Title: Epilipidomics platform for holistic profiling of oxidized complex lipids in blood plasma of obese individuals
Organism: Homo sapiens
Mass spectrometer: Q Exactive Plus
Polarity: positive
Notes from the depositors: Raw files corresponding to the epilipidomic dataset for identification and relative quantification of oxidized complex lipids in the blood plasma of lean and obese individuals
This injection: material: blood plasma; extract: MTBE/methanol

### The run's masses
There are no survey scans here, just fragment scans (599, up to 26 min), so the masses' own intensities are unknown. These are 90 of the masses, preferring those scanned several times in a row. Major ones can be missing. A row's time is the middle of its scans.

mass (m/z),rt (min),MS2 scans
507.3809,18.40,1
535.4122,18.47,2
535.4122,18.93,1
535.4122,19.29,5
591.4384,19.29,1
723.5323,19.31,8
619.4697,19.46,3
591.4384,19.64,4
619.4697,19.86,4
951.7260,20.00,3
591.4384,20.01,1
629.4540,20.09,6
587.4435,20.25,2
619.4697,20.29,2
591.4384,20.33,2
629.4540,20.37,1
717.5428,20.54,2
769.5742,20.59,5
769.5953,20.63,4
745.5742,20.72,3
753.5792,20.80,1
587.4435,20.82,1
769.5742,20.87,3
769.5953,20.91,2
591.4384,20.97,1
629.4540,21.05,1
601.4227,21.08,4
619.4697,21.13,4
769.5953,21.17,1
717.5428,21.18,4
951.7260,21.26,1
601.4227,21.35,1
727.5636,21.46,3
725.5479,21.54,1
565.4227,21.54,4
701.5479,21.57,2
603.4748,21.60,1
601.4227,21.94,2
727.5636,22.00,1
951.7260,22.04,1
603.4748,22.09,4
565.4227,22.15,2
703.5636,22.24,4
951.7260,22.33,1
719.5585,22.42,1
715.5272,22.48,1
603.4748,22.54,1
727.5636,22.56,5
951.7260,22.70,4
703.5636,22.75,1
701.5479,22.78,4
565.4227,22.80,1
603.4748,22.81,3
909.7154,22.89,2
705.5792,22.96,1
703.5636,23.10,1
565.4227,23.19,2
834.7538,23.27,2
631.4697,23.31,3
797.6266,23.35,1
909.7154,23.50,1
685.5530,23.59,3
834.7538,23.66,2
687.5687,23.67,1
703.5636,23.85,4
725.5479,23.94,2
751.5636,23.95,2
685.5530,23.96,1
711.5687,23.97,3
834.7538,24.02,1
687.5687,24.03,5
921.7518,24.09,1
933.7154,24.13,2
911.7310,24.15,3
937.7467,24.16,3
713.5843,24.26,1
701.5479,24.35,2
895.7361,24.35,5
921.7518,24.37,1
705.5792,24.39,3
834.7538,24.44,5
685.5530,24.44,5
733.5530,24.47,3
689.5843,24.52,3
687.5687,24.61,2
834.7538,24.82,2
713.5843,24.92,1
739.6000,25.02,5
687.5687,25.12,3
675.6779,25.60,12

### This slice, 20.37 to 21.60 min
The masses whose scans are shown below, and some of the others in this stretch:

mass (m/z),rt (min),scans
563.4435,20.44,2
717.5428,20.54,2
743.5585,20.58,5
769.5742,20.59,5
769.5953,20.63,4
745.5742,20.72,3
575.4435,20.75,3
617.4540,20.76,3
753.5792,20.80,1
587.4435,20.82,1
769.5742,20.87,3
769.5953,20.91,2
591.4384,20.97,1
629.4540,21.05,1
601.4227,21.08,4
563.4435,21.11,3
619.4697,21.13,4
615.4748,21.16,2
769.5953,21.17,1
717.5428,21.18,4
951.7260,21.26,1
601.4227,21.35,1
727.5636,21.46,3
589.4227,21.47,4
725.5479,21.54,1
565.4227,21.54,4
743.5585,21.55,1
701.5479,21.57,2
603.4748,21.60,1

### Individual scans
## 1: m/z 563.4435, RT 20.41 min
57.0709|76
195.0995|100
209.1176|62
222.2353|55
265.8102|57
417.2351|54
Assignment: C36H60NaO3+; most likely C36H60O3 as [M+Na]+. No structure assigned. (p = 0.74). Likely class: Steroids and steroid derivatives. A better scan would help confirm this.
Peak assignments:
- 57.0709 C4H9+
- 195.0995 C9H16NaO3+
- 209.1176 C12H17O3+
Chance of each structure for C36H60O3 [M+Na]+:
- CC(=O)CCCCCCC(=O)OC1CCC2(C)C(=CCC3C2CCC2(C)C(C(C)CCCC(C)C)CCC32)C1, p=0.12
- CC(C)CCCC(C)C1CCC2C3CC=C4CC(OC(=O)CCCCCCCC=O)CCC4(C)C3CCC12C, p=0.11
- something else, p=0.77

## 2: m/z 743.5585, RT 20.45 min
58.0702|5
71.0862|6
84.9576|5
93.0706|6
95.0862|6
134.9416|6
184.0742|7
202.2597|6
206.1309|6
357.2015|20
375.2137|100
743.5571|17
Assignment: Fragments with one fitting formula: 95.0862 C7H11+, 93.0706 C7H9+, 71.0862 C5H11+.

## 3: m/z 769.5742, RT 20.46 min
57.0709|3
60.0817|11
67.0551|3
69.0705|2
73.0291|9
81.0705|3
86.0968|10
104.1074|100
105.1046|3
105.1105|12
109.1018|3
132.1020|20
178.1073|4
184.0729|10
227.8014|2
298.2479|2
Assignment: Fragments with one fitting formula: 132.1020 C6H14NO2+, 104.1074 C5H14NO+, 86.0968 C5H12N+, 73.0291 C3H5O2+. Commonly read as 104.1074 (choline), though other structures fit.

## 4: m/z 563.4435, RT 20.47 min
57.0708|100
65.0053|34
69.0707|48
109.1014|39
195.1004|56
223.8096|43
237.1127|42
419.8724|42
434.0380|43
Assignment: C36H60NaO3+; most likely C36H60O3 as [M+Na]+. No structure assigned. (p = 0.74). Likely class: Steroids and steroid derivatives. A better scan would help confirm this.
Peak assignments:
- 57.0708 C4H9+
- 69.0707 C5H9+
- 109.1014 C8H13+
- 195.1004 C9H16NaO3+
Chance of each structure for C36H60O3 [M+Na]+:
- CC(=O)CCCCCCC(=O)OC1CCC2(C)C(=CCC3C2CCC2(C)C(C(C)CCCC(C)C)CCC32)C1, p=0.12
- CC(C)CCCC(C)C1CCC2C3CC=C4CC(OC(=O)CCCCCCCC=O)CCC4(C)C3CCC12C, p=0.11
- something else, p=0.77

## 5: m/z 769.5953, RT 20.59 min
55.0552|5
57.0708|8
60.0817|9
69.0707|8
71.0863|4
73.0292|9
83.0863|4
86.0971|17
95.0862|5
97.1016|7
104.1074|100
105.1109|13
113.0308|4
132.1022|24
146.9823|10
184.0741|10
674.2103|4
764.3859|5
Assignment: Fragments with one fitting formula: 132.1022 C6H14NO2+, 104.1074 C5H14NO+, 97.1016 C7H13+, 95.0862 C7H11+, 86.0971 C5H12N+, 73.0292 C3H5O2+. Commonly read as 104.1074 (choline), though other structures fit.

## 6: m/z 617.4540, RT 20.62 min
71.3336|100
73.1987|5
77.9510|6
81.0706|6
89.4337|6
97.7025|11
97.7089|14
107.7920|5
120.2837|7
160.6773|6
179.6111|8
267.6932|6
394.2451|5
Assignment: Ion formula probably C34H66O7P+. A better scan would help confirm this. Some main peaks are unassigned, so the spectrum may be mixed.

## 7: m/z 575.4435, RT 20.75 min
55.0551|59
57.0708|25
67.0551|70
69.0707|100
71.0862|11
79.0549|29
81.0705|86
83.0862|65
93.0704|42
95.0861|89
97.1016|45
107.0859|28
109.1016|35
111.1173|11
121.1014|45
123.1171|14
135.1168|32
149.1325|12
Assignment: Fragments with one fitting formula: 123.1171 C9H15+, 121.1014 C9H13+, 111.1173 C8H15+, 109.1016 C8H13+, 107.0859 C8H11+, 97.1016 C7H13+, 95.0861 C7H11+, 93.0704 C7H9+, 83.0862 C6H11+, 81.0705 C6H9+, 79.0549 C6H7+, 71.0862 C5H11+.

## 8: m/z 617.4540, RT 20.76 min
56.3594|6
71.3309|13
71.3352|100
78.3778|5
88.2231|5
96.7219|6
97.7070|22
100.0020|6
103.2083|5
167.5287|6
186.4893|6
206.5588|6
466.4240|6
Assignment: Ion formula probably C34H66O7P+. A better scan would help confirm this. Some main peaks are unassigned, so the spectrum may be mixed.

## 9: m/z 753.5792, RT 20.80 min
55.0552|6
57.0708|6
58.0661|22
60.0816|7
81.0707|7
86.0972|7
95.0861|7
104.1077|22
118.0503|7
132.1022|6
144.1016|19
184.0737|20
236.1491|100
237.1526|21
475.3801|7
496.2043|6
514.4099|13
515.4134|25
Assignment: Fragments with one fitting formula: 132.1022 C6H14NO2+, 118.0503 C4H8NO3+, 104.1077 C5H14NO+, 95.0861 C7H11+, 86.0972 C5H12N+. Commonly read as 104.1077 (choline), though other structures fit.

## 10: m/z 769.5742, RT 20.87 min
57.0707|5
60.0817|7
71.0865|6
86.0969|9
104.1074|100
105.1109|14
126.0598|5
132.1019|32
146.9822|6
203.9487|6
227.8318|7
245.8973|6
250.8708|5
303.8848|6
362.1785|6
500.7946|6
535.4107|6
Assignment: Fragments with one fitting formula: 104.1074 C5H14NO+, 86.0969 C5H12N+. Commonly read as 104.1074 (choline), though other structures fit.

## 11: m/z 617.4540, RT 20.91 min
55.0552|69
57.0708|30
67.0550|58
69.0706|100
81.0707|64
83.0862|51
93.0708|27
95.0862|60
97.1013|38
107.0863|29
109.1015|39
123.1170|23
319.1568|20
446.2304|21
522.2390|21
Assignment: A weak lead: PA 31:0, C34H67O8P, [M+H-H2O]+. A better scan would help confirm this. (p = 0.69).
Peak assignments:
- 55.0552 C4H7+
- 57.0708 C4H9+
- 67.0550 C5H7+
- 69.0706 C5H9+
- 81.0707 C6H9+
- 83.0862 C6H11+
- 93.0708 C7H9+
- 95.0862 C7H11+
- 97.1013 C7H13+
- 107.0863 C8H11+
- 109.1015 C8H13+
- 123.1170 C9H15+

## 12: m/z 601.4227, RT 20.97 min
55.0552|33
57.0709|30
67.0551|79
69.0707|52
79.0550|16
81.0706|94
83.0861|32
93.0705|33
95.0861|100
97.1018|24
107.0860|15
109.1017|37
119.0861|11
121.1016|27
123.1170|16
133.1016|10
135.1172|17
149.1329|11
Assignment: Fragments with one fitting formula: 149.1329 C11H17+, 135.1172 C10H15+, 133.1016 C10H13+, 123.1170 C9H15+, 121.1016 C9H13+, 119.0861 C9H11+, 109.1017 C8H13+, 107.0860 C8H11+, 97.1018 C7H13+, 95.0861 C7H11+, 93.0705 C7H9+, 83.0861 C6H11+, 81.0706 C6H9+, 79.0550 C6H7+.

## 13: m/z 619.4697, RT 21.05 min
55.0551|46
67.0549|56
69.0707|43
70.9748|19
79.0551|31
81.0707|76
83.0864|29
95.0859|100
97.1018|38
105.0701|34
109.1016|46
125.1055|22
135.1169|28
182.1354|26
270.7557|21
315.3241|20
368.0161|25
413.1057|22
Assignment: A weak lead: PA O-31:1, C34H67O7P, [M+H]+. A better scan would help confirm this. (p = 0.69).
Peak assignments:
- 55.0551 C4H7+
- 67.0549 C5H7+
- 69.0707 C5H9+
- 79.0551 C6H7+
- 81.0707 C6H9+
- 83.0864 C6H11+
- 95.0859 C7H11+
- 97.1018 C7H13+
- 105.0701 C8H9+
- 109.1016 C8H13+
- 135.1169 C10H15+

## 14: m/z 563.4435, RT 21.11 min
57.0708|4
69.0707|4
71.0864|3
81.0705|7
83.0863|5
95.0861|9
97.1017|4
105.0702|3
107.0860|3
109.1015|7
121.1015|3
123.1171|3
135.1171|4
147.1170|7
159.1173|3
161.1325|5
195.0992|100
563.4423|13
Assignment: Ion formula probably C36H60NaO3+. (p = 0.61). Likely class: Steroids and steroid derivatives.
Peak assignments:
- 57.0708 C4H9+
- 69.0707 C5H9+
- 81.0705 C6H9+
- 83.0863 C6H11+
- 95.0861 C7H11+
- 109.1015 C8H13+
- 147.1170 C11H15+
- 161.1325 C12H17+
- 195.0992 C9H16NaO3+
- 563.4423 C36H60NaO3+ precursor
Chance of each structure for C36H60O3 [M+Na]+:
- CC(C)CCCC(C)C1CCC2C3CC=C4CC(OC(=O)CCCCCCCC=O)CCC4(C)C3CCC12C, p=0.34
- CC(=O)CCCCCCC(=O)OC1CCC2(C)C(=CCC3C2CCC2(C)C(C(C)CCCC(C)C)CCC32)C1, p=0.07
- something else, p=0.59

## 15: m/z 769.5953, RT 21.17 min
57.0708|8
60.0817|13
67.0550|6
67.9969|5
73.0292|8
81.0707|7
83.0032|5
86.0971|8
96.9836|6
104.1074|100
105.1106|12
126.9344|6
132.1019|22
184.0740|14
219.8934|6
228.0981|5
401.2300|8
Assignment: Fragments with one fitting formula: 104.1074 C5H14NO+, 86.0971 C5H12N+. Commonly read as 104.1074 (choline), though other structures fit.

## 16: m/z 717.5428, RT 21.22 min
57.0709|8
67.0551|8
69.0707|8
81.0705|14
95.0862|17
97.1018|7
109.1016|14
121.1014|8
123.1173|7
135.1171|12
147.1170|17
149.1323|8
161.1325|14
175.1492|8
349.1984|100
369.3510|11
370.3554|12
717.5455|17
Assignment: Fragments with one fitting formula: 147.1170 C11H15+, 135.1171 C10H15+, 123.1173 C9H15+, 121.1014 C9H13+, 109.1016 C8H13+, 97.1018 C7H13+, 95.0862 C7H11+, 81.0705 C6H9+.

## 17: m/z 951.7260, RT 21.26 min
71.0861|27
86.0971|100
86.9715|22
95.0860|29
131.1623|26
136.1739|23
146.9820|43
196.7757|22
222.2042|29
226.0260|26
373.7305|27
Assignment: Fragments with one fitting formula: 95.0860 C7H11+, 86.0971 C5H12N+, 71.0861 C5H11+. Commonly read as 86.0971 (leucine or isoleucine immonium), though other structures fit.

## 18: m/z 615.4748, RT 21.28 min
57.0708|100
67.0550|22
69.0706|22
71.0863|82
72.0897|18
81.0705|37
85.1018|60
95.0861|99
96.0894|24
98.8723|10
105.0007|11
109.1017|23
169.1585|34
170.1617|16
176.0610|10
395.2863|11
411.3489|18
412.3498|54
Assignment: Fragments with one fitting formula: 109.1017 C8H13+, 95.0861 C7H11+, 85.1018 C6H13+, 81.0705 C6H9+, 71.0863 C5H11+, 69.0706 C5H9+.

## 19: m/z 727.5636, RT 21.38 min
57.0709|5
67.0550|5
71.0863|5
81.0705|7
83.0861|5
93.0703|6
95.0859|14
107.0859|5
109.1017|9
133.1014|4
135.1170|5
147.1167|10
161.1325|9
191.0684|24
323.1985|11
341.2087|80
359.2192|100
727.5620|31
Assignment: Ion formula probably C47H76NaO4+.

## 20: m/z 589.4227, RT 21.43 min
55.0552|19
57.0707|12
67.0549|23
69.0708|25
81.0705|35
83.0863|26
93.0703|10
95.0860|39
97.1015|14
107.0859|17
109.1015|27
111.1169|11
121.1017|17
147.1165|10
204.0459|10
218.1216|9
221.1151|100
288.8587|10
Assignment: Ion formula probably C32H62O7P+. A better scan would help confirm this. (p = 0.69).
Peak assignments:
- 55.0552 C4H7+
- 57.0707 C4H9+
- 67.0549 C5H7+
- 69.0708 C5H9+
- 81.0705 C6H9+
- 83.0863 C6H11+
- 93.0703 C7H9+
- 95.0860 C7H11+
- 97.1015 C7H13+
- 107.0859 C8H11+
- 109.1015 C8H13+
- 111.1169 C8H15+
- 121.1017 C9H13+
- 147.1165 C11H15+

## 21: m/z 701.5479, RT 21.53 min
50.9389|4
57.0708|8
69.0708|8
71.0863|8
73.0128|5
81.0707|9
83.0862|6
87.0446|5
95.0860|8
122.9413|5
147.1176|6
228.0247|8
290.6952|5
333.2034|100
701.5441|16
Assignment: Ion formula probably C45H74NaO4+.

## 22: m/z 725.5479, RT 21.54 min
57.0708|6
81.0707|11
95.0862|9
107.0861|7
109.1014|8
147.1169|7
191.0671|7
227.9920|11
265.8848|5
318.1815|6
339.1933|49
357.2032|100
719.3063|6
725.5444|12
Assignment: Fragments with one fitting formula: 109.1014 C8H13+, 107.0861 C8H11+, 95.0862 C7H11+.

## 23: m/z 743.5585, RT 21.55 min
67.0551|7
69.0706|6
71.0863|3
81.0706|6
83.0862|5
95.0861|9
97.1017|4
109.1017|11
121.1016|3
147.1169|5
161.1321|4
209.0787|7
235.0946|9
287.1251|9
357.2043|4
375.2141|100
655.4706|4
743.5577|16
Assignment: Fragments with one fitting formula: 109.1017 C8H13+, 95.0861 C7H11+, 81.0706 C6H9+, 69.0706 C5H9+.

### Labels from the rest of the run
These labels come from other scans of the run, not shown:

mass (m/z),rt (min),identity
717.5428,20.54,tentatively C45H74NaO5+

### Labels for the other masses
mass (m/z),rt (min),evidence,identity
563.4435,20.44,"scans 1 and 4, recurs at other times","probably C36H60O3 [M+Na]+ (perhaps background, or a peak's tail)"
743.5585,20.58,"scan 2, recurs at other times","unknown (perhaps background, or a peak's tail)"
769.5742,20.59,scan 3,unknown
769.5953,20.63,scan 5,unknown
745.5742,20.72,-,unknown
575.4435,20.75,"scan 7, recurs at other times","unknown (perhaps background, or a peak's tail)"
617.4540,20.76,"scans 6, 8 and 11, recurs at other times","tentatively PA 31:0, C34H67O8P [M+H-H2O]+ (perhaps background, or a peak's tail)"
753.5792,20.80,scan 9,unknown
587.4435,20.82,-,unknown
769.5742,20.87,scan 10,unknown
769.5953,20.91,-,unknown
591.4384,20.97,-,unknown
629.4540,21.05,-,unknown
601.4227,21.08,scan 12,unknown
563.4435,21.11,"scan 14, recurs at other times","tentatively C36H60NaO3+ (perhaps background, or a peak's tail)"
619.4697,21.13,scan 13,"tentatively PA O-31:1, C34H67O7P [M+H]+"
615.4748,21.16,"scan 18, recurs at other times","unknown (perhaps background, or a peak's tail)"
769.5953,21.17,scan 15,unknown
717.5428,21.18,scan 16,unknown
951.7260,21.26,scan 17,unknown
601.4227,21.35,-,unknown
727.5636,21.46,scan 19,tentatively C47H76NaO4+
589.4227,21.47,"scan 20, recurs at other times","tentatively C32H62O7P+ (perhaps background, or a peak's tail)"
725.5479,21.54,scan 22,unknown
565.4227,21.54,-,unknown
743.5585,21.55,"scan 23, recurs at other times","unknown (perhaps background, or a peak's tail)"
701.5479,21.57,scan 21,tentatively C45H74NaO4+
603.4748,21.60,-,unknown